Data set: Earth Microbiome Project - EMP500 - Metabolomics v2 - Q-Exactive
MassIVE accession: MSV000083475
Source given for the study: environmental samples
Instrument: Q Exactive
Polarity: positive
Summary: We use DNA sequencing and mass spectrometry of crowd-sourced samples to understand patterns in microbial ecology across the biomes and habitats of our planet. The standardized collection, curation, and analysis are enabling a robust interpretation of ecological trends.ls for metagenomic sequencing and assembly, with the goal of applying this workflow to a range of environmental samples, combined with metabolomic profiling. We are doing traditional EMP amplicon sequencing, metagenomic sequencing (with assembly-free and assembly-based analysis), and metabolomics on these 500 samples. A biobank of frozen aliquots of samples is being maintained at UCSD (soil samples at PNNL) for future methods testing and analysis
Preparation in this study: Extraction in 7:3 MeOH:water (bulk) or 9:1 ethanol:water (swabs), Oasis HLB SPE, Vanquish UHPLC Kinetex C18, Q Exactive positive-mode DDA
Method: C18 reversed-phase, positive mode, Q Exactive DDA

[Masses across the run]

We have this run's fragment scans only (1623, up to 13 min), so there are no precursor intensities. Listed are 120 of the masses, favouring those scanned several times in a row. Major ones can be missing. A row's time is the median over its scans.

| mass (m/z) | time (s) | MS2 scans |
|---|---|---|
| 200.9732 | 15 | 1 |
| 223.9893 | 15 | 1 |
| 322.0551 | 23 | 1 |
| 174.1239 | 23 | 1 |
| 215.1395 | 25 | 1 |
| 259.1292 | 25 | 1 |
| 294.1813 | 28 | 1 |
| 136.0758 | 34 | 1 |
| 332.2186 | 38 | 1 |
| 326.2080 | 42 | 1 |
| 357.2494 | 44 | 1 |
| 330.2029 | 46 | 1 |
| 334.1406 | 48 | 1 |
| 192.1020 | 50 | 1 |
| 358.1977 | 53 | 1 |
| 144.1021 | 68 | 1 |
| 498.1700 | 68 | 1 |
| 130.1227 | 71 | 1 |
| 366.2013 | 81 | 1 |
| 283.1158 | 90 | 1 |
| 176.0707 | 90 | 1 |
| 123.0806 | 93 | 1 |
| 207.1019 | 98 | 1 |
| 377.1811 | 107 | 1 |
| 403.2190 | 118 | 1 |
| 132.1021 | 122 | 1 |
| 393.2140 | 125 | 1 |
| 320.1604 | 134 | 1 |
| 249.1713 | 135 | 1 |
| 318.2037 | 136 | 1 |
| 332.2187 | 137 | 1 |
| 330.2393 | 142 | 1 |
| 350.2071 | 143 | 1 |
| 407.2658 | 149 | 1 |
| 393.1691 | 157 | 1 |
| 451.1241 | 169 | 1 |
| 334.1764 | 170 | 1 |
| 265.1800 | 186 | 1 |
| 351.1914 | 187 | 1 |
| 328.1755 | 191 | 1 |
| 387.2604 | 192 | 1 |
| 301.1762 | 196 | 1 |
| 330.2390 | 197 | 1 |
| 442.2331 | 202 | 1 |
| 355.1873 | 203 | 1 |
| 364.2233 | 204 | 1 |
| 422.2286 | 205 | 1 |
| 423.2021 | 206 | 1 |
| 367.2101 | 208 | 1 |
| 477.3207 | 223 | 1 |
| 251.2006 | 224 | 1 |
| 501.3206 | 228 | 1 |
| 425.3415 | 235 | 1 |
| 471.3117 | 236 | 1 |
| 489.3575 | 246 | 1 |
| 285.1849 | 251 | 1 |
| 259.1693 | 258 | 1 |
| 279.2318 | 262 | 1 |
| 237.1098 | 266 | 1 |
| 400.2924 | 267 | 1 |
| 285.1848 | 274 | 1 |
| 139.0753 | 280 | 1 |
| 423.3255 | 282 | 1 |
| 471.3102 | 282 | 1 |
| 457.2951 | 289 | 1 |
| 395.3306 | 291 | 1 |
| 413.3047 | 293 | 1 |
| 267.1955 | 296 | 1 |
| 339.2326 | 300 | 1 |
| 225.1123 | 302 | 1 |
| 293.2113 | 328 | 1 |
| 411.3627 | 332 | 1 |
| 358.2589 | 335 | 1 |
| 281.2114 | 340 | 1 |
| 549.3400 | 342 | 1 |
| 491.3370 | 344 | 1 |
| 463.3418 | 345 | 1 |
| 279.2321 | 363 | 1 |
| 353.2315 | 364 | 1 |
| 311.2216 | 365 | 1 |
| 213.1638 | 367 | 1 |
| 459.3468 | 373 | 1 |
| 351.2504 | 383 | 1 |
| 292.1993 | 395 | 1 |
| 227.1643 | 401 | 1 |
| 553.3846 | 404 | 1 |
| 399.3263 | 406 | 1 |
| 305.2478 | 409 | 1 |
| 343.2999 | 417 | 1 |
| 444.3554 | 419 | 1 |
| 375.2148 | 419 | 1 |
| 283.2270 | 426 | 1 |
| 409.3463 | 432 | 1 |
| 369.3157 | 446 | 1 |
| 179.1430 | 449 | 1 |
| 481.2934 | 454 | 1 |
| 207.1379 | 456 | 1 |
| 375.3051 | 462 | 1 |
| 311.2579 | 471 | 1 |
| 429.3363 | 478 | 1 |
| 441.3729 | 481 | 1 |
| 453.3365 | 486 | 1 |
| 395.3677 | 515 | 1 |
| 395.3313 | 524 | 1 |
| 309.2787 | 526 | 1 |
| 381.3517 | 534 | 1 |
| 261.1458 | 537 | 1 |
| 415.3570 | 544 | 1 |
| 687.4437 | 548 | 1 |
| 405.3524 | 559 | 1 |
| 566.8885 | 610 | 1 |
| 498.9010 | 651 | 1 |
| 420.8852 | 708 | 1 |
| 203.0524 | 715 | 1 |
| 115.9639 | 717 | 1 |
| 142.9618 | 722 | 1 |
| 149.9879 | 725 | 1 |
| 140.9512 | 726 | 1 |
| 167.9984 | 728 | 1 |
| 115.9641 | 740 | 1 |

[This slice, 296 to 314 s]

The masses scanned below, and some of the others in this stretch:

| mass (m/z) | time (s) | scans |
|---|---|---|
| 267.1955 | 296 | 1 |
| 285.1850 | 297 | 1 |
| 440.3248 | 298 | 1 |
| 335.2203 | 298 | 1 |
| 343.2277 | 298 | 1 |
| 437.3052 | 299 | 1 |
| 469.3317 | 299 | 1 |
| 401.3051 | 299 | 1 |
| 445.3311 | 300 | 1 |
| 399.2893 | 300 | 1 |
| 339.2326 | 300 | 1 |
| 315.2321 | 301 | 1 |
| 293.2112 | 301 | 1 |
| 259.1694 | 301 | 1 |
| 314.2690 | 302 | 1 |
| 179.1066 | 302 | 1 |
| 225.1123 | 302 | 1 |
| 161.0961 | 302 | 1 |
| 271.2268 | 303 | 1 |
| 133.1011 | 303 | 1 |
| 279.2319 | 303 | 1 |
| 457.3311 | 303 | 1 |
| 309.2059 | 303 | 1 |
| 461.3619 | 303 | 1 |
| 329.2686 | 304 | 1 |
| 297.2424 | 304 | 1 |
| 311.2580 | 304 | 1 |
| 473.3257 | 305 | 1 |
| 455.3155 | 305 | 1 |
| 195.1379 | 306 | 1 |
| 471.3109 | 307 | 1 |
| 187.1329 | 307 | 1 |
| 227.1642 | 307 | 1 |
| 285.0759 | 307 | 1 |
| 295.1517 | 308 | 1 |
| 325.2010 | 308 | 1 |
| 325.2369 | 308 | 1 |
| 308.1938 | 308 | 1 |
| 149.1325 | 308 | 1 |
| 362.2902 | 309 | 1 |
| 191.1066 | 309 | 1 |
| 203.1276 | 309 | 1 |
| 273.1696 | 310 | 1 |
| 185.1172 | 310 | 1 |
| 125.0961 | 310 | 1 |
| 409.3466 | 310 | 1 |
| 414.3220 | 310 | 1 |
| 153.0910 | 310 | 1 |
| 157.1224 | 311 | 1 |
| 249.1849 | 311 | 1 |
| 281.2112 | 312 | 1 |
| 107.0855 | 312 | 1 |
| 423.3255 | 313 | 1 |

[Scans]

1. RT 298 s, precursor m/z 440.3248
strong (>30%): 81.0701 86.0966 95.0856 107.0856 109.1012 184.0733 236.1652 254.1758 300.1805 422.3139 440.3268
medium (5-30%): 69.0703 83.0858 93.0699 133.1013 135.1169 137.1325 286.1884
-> Precursor loses H2O to 422.3139. Low-mass fragments fit 137.1325 C10H17+, 109.1012 C8H13+, 107.0856 C8H11+, 95.0856 C7H11+, 93.0699 C7H9+, 86.0966 C5H12N+, 83.0858 C6H11+, 81.0701 C6H9+, 69.0703 C5H9+. Candidate ion formulas, none certain: C25H43N3NaO2+ 0.19.

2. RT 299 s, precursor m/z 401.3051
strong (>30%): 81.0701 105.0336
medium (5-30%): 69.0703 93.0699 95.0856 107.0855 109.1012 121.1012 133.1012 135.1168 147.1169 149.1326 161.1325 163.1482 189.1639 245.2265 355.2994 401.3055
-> The ion is C26H41O3+. Estimated probability 0.99.
Assigned peaks: m/z 401.3055 C26H41O3+ precursor | m/z 355.2994 C25H39O+ (CH2O2 lost) | m/z 245.2265 C18H29+ | m/z 189.1639 C14H21+ | m/z 163.1482 C12H19+ | m/z 161.1325 C12H17+ | m/z 149.1326 C11H17+ | m/z 109.1012 C8H13+ | m/z 107.0855 C8H11+ | m/z 105.0336 C7H5O+ | m/z 95.0856 C7H11+ | m/z 93.0699 C7H9+ | m/z 81.0701 C6H9+ | m/z 69.0703 C5H9+

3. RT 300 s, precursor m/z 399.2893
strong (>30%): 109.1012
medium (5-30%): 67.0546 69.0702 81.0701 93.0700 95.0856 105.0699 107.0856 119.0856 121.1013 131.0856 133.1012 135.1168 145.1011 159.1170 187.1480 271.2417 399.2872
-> The ion is C26H39O3+. Estimated probability 0.96.
Assigned peaks: m/z 399.2872 C26H39O3+ precursor | m/z 271.2417 C20H31+ | m/z 187.1480 C14H19+ | m/z 119.0856 C9H11+ | m/z 109.1012 C8H13+ | m/z 107.0856 C8H11+ | m/z 105.0699 C8H9+ | m/z 95.0856 C7H11+ | m/z 93.0700 C7H9+ | m/z 81.0701 C6H9+ | m/z 69.0702 C5H9+ | m/z 67.0546 C5H7+

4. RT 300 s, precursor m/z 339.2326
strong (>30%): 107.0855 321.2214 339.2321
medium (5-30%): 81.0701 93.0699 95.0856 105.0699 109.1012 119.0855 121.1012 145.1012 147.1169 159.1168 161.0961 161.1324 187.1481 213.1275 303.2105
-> Ion formula probably C23H31O2+. Estimated probability 0.83.
Assigned peaks: m/z 339.2321 C23H31O2+ precursor | m/z 321.2214 C23H29O+ (H2O lost) | m/z 303.2105 C23H27+ (2 H2O lost) | m/z 213.1275 C15H17O+ | m/z 187.1481 C14H19+ | m/z 161.1324 C12H17+ | m/z 161.0961 C11H13O+ | m/z 119.0855 C9H11+ | m/z 109.1012 C8H13+ | m/z 107.0855 C8H11+ | m/z 105.0699 C8H9+ | m/z 95.0856 C7H11+ | m/z 93.0699 C7H9+ | m/z 81.0701 C6H9+
Chance of each structure: Rostafuroxin, CC12CCC(O)CC1CCC1C2CCC2(C)C(O)(c3ccoc3)CCC12O as [M+H-2H2O]+, p=0.08 | Digitoxigenin, CC12CCC(O)CC1CCC1C2CCC2(C)C(C3=CC(=O)OC3)CCC12O as [M+H-2H2O]+, p=0.05 | beta-Anhydroepidigitoxigenin, CC12CCC3C(CCC4CC(O)CCC43C)C1=CCC2C1=CC(=O)OC1 as [M+H-H2O]+, p=0.04 | other, p=0.83

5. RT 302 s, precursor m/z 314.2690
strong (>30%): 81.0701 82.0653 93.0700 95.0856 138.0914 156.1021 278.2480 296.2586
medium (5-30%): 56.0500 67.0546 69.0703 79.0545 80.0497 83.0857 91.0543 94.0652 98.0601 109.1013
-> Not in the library, but it fragments like SPB 17:1;O2 offset by +27.9949 = +CO. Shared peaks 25, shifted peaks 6. Formula C18H35NO3, [M+H]+. The formula is firmer than the structure.
Assigned peaks: m/z 296.2586 C18H34NO2+ (H2O lost) | m/z 278.2480 C18H32NO+ (2 H2O lost) | m/z 138.0914 C8H12NO+ | m/z 109.1013 C8H13+ | m/z 98.0601 C5H8NO+ | m/z 95.0856 C7H11+ | m/z 93.0700 C7H9+ | m/z 91.0543 C7H7+ | m/z 83.0857 C6H11+ | m/z 82.0653 C5H8N+ | m/z 81.0701 C6H9+ | m/z 79.0545 C6H7+ | m/z 69.0703 C5H9+ | m/z 67.0546 C5H7+ | m/z 56.0500 C3H6N+

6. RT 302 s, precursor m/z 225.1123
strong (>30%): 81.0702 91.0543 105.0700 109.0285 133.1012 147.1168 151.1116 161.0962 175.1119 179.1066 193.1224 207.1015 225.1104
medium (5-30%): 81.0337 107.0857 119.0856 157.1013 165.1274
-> The ion is C12H17O4+. Estimated probability 0.99.
Assigned peaks: m/z 225.1104 C12H17O4+ precursor | m/z 207.1015 C12H15O3+ (H2O lost) | m/z 179.1066 C11H15O2+ (CH2O2 lost) | m/z 161.0962 C11H13O+ (CH2O2 + H2O lost) | m/z 151.1116 C10H15O+ (C2H2O3 lost) | m/z 119.0856 C9H11+ | m/z 109.0285 C6H5O2+ | m/z 107.0857 C8H11+ | m/z 105.0700 C8H9+ | m/z 91.0543 C7H7+ | m/z 81.0702 C6H9+ | m/z 81.0337 C5H5O+

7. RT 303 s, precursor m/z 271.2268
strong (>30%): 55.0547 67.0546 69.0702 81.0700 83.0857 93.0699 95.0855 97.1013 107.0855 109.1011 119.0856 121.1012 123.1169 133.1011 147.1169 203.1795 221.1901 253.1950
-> The ion is C16H31O3+. Estimated probability 0.99.
Assigned peaks: m/z 221.1901 C15H25O+ | m/z 203.1795 C15H23+ | m/z 123.1169 C9H15+ | m/z 119.0856 C9H11+ | m/z 109.1011 C8H13+ | m/z 107.0855 C8H11+ | m/z 97.1013 C7H13+ | m/z 95.0855 C7H11+ | m/z 93.0699 C7H9+ | m/z 83.0857 C6H11+ | m/z 81.0700 C6H9+ | m/z 69.0702 C5H9+ | m/z 67.0546 C5H7+ | m/z 55.0547 C4H7+

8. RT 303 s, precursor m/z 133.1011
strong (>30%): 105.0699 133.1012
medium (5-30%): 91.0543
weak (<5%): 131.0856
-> The ion is C10H13+. Estimated probability 1.00.
Assigned peaks: m/z 105.0699 C8H9+ (C2H4 lost) | m/z 91.0543 C7H7+ (C3H6 lost)

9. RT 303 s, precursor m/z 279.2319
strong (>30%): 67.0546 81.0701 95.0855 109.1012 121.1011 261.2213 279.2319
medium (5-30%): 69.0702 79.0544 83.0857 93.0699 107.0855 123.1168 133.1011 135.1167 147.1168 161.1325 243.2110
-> The ion is C18H31O2+. Estimated probability 1.00. Likely class: Fatty Acyls.
Assigned peaks: m/z 279.2319 C18H31O2+ precursor | m/z 261.2213 C18H29O+ (H2O lost) | m/z 243.2110 C18H27+ (2 H2O lost) | m/z 161.1325 C12H17+ | m/z 123.1168 C9H15+ | m/z 109.1012 C8H13+ | m/z 107.0855 C8H11+ | m/z 95.0855 C7H11+ | m/z 93.0699 C7H9+ | m/z 83.0857 C6H11+ | m/z 81.0701 C6H9+ | m/z 79.0544 C6H7+ | m/z 69.0702 C5H9+ | m/z 67.0546 C5H7+

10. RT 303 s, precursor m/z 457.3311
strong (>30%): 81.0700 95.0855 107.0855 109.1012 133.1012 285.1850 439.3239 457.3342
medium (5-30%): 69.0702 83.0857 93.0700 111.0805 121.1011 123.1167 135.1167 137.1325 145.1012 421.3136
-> Level 3: related to the [M+H]+ ion of Ergosterol peroxide, CC(C)C(C)C=CC(C)C1CCC2C1(C)CCC1C23C=CC2(CC(O)CCC12C)OO3, with +CO (+27.9949 Da). (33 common, 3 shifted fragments) Ion C29H45O4+, neutral C29H44O4. The scaffold is a hypothesis.
Assigned peaks: m/z 457.3342 C29H45O4+ precursor | m/z 137.1325 C10H17+ | m/z 123.1167 C9H15+ | m/z 111.0805 C7H11O+ | m/z 109.1012 C8H13+ | m/z 107.0855 C8H11+ | m/z 95.0855 C7H11+ | m/z 93.0700 C7H9+ | m/z 83.0857 C6H11+ | m/z 81.0700 C6H9+ | m/z 69.0702 C5H9+

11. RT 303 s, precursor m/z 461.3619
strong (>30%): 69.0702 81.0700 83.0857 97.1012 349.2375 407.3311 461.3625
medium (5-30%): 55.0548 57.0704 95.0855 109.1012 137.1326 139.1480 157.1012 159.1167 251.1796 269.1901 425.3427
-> The ion is C29H49O4+. Estimated probability 0.99. Likely class: Steroids and steroid derivatives.
Assigned peaks: m/z 461.3625 C29H49O4+ precursor | m/z 425.3427 C29H45O2+ (2 H2O lost) | m/z 407.3311 C29H43O+ (3 H2O lost) | m/z 349.2375 C21H33O4+ | m/z 251.1796 C19H23+ | m/z 157.1012 C12H13+ | m/z 139.1480 C10H19+ | m/z 137.1326 C10H17+ | m/z 109.1012 C8H13+ | m/z 97.1012 C7H13+ | m/z 95.0855 C7H11+ | m/z 83.0857 C6H11+ | m/z 81.0700 C6H9+ | m/z 69.0702 C5H9+ | m/z 57.0704 C4H9+ | m/z 55.0548 C4H7+

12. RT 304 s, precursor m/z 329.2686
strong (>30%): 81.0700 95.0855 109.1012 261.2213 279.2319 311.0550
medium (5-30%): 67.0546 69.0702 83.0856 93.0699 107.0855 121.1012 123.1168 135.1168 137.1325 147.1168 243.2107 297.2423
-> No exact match. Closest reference: FA 18:1;O methyl ester ([M+H-H2O]+ 295.2632), shifted by +34.0055 (+H2O2). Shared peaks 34, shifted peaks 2. Ion formula C19H37O4+. Treat the relationship as a lead only.
Assigned peaks: m/z 297.2423 C18H33O3+ (CH4O lost) | m/z 279.2319 C18H31O2+ | m/z 137.1325 C10H17+ | m/z 123.1168 C9H15+ | m/z 109.1012 C8H13+ | m/z 107.0855 C8H11+ | m/z 95.0855 C7H11+ | m/z 93.0699 C7H9+ | m/z 83.0856 C6H11+ | m/z 81.0700 C6H9+ | m/z 69.0702 C5H9+ | m/z 67.0546 C5H7+

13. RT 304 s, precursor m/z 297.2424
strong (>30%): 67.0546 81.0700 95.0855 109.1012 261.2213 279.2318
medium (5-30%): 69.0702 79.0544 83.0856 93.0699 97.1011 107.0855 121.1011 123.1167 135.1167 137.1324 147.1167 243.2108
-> A weak lead: FA 18:1;O2, C18H34O4, [M+H-H2O]+. Estimated probability 0.55.
Assigned peaks: m/z 279.2318 C18H31O2+ (H2O lost) | m/z 261.2213 C18H29O+ (2 H2O lost) | m/z 243.2108 C18H27+ (3 H2O lost) | m/z 137.1324 C10H17+ | m/z 123.1167 C9H15+ | m/z 109.1012 C8H13+ | m/z 107.0855 C8H11+ | m/z 97.1011 C7H13+ | m/z 95.0855 C7H11+ | m/z 93.0699 C7H9+ | m/z 83.0856 C6H11+ | m/z 81.0700 C6H9+ | m/z 79.0544 C6H7+ | m/z 69.0702 C5H9+ | m/z 67.0546 C5H7+

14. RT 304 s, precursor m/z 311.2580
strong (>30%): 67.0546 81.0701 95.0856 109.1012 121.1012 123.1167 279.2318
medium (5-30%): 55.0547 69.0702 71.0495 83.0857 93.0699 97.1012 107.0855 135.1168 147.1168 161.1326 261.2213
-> The ion is C19H35O3+. Estimated probability 1.00. Likely class: Fatty Acyls.
Assigned peaks: m/z 279.2318 C18H31O2+ (CH4O lost) | m/z 261.2213 C18H29O+ | m/z 161.1326 C12H17+ | m/z 123.1167 C9H15+ | m/z 109.1012 C8H13+ | m/z 107.0855 C8H11+ | m/z 97.1012 C7H13+ | m/z 95.0856 C7H11+ | m/z 93.0699 C7H9+ | m/z 83.0857 C6H11+ | m/z 81.0701 C6H9+ | m/z 71.0495 C4H7O+ | m/z 69.0702 C5H9+ | m/z 67.0546 C5H7+ | m/z 55.0547 C4H7+

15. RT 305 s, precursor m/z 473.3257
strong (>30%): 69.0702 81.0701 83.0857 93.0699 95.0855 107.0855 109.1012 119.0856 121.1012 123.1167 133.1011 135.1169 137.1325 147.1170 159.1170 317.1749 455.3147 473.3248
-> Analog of Ergosterol peroxide (CC(C)C(C)C=CC(C)C1CCC2C1(C)CCC1C23C=CC2(CC(O)CCC12C)OO3); mass difference +43.9898, +CO2. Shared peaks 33, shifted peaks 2. Ion C29H45O5+, neutral C29H44O5. Treat the relationship as a lead only.
Assigned peaks: m/z 473.3248 C29H45O5+ precursor | m/z 455.3147 C29H43O4+ (H2O lost) | m/z 137.1325 C10H17+ | m/z 123.1167 C9H15+ | m/z 119.0856 C9H11+ | m/z 109.1012 C8H13+ | m/z 107.0855 C8H11+ | m/z 95.0855 C7H11+ | m/z 93.0699 C7H9+ | m/z 83.0857 C6H11+ | m/z 81.0701 C6H9+ | m/z 69.0702 C5H9+

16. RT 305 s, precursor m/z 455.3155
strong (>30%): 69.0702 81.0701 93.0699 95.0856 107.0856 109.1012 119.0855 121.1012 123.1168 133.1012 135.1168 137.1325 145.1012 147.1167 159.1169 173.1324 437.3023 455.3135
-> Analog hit: enoxolone | CC1(C(=O)O)CCC2(C)CCC3(C)C(=CC(=O)C4C5(C)CCC(O)C(C)(C)C5CCC43C)C2C1 | [M+H-H2O]+ | delta +1.9793 | +O -CH2. (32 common, 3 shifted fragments) Ion formula C29H43O4+. The link is tentative.
Assigned peaks: m/z 455.3135 C29H43O4+ precursor | m/z 173.1324 C13H17+ | m/z 123.1168 C9H15+ | m/z 119.0855 C9H11+ | m/z 109.1012 C8H13+ | m/z 107.0856 C8H11+ | m/z 95.0856 C7H11+ | m/z 93.0699 C7H9+ | m/z 81.0701 C6H9+ | m/z 69.0702 C5H9+

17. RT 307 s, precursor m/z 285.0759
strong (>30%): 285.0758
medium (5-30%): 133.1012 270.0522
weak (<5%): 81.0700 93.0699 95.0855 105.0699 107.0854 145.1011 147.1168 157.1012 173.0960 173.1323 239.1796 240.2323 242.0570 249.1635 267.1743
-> Ion formula probably C16H13O5+.

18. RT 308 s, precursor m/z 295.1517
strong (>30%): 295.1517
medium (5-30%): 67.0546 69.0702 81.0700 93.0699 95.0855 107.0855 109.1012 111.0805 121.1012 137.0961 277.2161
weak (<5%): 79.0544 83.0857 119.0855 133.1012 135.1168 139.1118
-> Ion formula probably C14H24NaO5+. Estimated probability 0.52.
Assigned peaks: m/z 295.1517 C14H24NaO5+ precursor | m/z 139.1118 C9H15O+ | m/z 137.0961 C9H13O+ | m/z 119.0855 C9H11+ | m/z 111.0805 C7H11O+ | m/z 109.1012 C8H13+ | m/z 107.0855 C8H11+ | m/z 95.0855 C7H11+ | m/z 93.0699 C7H9+ | m/z 83.0857 C6H11+ | m/z 81.0700 C6H9+ | m/z 79.0544 C6H7+ | m/z 69.0702 C5H9+ | m/z 67.0546 C5H7+

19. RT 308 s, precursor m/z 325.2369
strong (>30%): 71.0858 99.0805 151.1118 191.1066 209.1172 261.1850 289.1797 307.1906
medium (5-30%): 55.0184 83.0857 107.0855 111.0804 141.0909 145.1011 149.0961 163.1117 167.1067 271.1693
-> Ion formula probably C19H33O4+. Estimated probability 0.53.
Assigned peaks: m/z 261.1850 C17H25O2+ | m/z 209.1172 C12H17O3+ | m/z 167.1067 C10H15O2+ | m/z 163.1117 C11H15O+ | m/z 151.1118 C10H15O+ | m/z 149.0961 C10H13O+ | m/z 141.0909 C8H13O2+ | m/z 111.0804 C7H11O+ | m/z 107.0855 C8H11+ | m/z 99.0805 C6H11O+ | m/z 83.0857 C6H11+ | m/z 71.0858 C5H11+ | m/z 55.0184 C3H3O+

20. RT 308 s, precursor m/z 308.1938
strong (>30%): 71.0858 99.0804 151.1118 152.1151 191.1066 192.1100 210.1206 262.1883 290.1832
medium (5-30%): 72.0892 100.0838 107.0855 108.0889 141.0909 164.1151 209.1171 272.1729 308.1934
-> Ion formula probably C18H27O4+. What was isolated is the M+1 isotope of that ion.

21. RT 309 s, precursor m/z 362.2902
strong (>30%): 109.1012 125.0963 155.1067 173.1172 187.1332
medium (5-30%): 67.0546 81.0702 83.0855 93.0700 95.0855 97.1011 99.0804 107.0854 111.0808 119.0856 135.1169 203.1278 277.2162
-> Probably FA 19:1;O3, C19H36O5, as [M+NH4]+. Estimated probability 0.75.
Assigned peaks: m/z 277.2162 C18H29O2+ | m/z 203.1278 C10H19O4+ | m/z 187.1332 C10H19O3+ | m/z 173.1172 C9H17O3+ | m/z 155.1067 C9H15O2+ | m/z 125.0963 C8H13O+ | m/z 119.0856 C9H11+ | m/z 111.0808 C7H11O+ | m/z 109.1012 C8H13+ | m/z 107.0854 C8H11+ | m/z 99.0804 C6H11O+ | m/z 97.1011 C7H13+ | m/z 95.0855 C7H11+ | m/z 93.0700 C7H9+ | m/z 83.0855 C6H11+ | m/z 81.0702 C6H9+ | m/z 67.0546 C5H7+

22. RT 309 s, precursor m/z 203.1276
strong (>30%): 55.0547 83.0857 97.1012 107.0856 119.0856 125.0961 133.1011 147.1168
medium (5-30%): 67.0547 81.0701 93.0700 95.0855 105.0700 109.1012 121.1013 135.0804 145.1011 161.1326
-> Likely formula C10H18O4 ([M+H]+, ion C10H19O4+). Estimated probability 0.98.
Assigned peaks: m/z 135.0804 C9H11O+ | m/z 125.0961 C8H13O+ (C2H6O3 lost) | m/z 119.0856 C9H11+ | m/z 109.1012 C8H13+ (C2H6O4 lost) | m/z 107.0856 C8H11+ | m/z 105.0700 C8H9+ | m/z 97.1012 C7H13+ | m/z 95.0855 C7H11+ | m/z 93.0700 C7H9+ | m/z 83.0857 C6H11+ | m/z 81.0701 C6H9+ | m/z 67.0547 C5H7+ | m/z 55.0547 C4H7+
Chance of each structure for C10H18O4 [M+H]+: COC(=O)CCCCCCCC(=O)O, p=0.16 | Sebacic acid, O=C(O)CCCCCCCCC(=O)O, p=0.15 | other, p=0.69

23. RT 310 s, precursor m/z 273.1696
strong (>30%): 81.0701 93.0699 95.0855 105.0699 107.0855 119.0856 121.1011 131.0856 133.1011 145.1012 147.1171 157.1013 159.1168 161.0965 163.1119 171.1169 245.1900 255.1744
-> Ion formula probably C14H25O5+. Estimated probability 0.53.
Assigned peaks: m/z 171.1169 C13H15+ | m/z 163.1119 C11H15O+ | m/z 161.0965 C11H13O+ | m/z 157.1013 C12H13+ | m/z 119.0856 C9H11+ | m/z 107.0855 C8H11+ | m/z 105.0699 C8H9+ | m/z 95.0855 C7H11+ | m/z 93.0699 C7H9+ | m/z 81.0701 C6H9+

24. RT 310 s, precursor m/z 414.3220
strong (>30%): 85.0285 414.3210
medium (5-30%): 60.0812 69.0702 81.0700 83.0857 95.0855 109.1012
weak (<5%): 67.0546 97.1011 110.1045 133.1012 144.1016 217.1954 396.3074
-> CAR 16:1;O, C23H43NO5, [M+H]+; acylcarnitine by its class-specific fragments. The places of the oxygens and of any double bond are not determined.
Assigned peaks: m/z 414.3210 C23H44NO5+ precursor | m/z 144.1016 C7H14NO2+ | m/z 109.1012 C8H13+ | m/z 95.0855 C7H11+ | m/z 85.0285 C4H5O2+ | m/z 83.0857 C6H11+ | m/z 81.0700 C6H9+ | m/z 69.0702 C5H9+ | m/z 67.0546 C5H7+ | m/z 60.0812 C3H10N+

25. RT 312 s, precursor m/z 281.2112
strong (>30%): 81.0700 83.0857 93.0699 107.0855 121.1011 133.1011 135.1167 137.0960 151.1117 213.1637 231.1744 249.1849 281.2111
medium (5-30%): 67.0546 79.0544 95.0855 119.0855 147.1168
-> The ion is C17H29O3+. Estimated probability 1.00.
Assigned peaks: m/z 281.2111 C17H29O3+ precursor | m/z 249.1849 C16H25O2+ (CH4O lost) | m/z 231.1744 C16H23O+ | m/z 213.1637 C16H21+ | m/z 151.1117 C10H15O+ | m/z 137.0960 C9H13O+ | m/z 119.0855 C9H11+ | m/z 107.0855 C8H11+ | m/z 95.0855 C7H11+ | m/z 93.0699 C7H9+ | m/z 83.0857 C6H11+ | m/z 81.0700 C6H9+ | m/z 79.0544 C6H7+ | m/z 67.0546 C5H7+

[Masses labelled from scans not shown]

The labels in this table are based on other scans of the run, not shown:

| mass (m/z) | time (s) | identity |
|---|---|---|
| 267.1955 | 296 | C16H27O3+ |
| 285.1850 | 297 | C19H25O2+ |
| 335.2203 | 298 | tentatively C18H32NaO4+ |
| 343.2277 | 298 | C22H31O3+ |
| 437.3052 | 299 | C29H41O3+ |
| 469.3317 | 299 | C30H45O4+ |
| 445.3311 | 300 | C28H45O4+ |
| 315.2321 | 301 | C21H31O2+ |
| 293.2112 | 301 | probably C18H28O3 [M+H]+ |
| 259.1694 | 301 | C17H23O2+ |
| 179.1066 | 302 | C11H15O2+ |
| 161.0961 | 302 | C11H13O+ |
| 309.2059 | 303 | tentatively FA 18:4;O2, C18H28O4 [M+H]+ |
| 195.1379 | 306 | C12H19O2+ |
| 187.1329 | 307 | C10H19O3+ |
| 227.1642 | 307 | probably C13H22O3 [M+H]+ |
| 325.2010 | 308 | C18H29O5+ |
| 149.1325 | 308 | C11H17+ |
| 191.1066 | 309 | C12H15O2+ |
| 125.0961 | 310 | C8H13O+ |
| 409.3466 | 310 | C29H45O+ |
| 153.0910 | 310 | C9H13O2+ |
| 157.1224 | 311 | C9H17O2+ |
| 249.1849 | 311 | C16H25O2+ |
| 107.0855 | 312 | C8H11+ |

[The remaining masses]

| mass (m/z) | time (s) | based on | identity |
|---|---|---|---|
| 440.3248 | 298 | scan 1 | unassigned |
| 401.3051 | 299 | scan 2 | C26H41O3+ |
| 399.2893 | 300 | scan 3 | C26H39O3+ |
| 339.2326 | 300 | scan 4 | tentatively C23H31O2+ |
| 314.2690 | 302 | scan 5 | probably C18H35NO3 [M+H]+ |
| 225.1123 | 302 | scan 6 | C12H17O4+ |
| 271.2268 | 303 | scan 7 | C16H31O3+ |
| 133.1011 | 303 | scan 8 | C10H13+ |
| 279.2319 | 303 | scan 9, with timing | probably [M+H-2H2O]+ of the molecule that gives 297.2424 (tentatively FA 18:1;O2) |
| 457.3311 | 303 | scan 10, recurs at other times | probably C29H44O4 [M+H]+ (perhaps background, or a peak's tail) |
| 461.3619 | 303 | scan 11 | C29H49O4+ |
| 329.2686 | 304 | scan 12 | C19H37O4+ |
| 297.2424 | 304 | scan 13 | tentatively FA 18:1;O2, C18H34O4 [M+H-H2O]+ |
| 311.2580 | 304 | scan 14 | C19H35O3+ |
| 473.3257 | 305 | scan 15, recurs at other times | C29H45O5+ (perhaps background, or a peak's tail) |
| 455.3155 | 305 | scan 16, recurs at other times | C29H43O4+ (perhaps background, or a peak's tail) |
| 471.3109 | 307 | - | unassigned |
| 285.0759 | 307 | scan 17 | tentatively C16H13O5+ |
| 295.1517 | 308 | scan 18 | tentatively C14H24NaO5+ |
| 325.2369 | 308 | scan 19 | tentatively C19H33O4+ |
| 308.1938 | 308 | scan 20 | perhaps an isotope peak of C18H27O4+ |
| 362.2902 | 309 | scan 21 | likely FA 19:1;O3, C19H36O5 [M+NH4]+ |
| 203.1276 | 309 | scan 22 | probably C10H18O4 [M+H]+ |
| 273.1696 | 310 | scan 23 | tentatively C14H25O5+ |
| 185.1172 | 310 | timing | probably [M+H-H2O]+ of the molecule that gives 203.1276 (C10H18O4) |
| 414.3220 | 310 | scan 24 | CAR 16:1;O, C23H43NO5 [M+H]+ |
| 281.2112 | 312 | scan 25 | C17H29O3+ |
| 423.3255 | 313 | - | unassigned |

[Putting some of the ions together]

- At 304 s, 2 masses probably come from one molecule, tentatively FA 18:1;O2 (C18H34O4): 297.2424 [M+H-H2O]+ and 279.2319 [M+H-2H2O]+.
- At 309 s, 2 masses probably come from one molecule, C10H18O4: 203.1276 [M+H]+ and 185.1172 [M+H-H2O]+.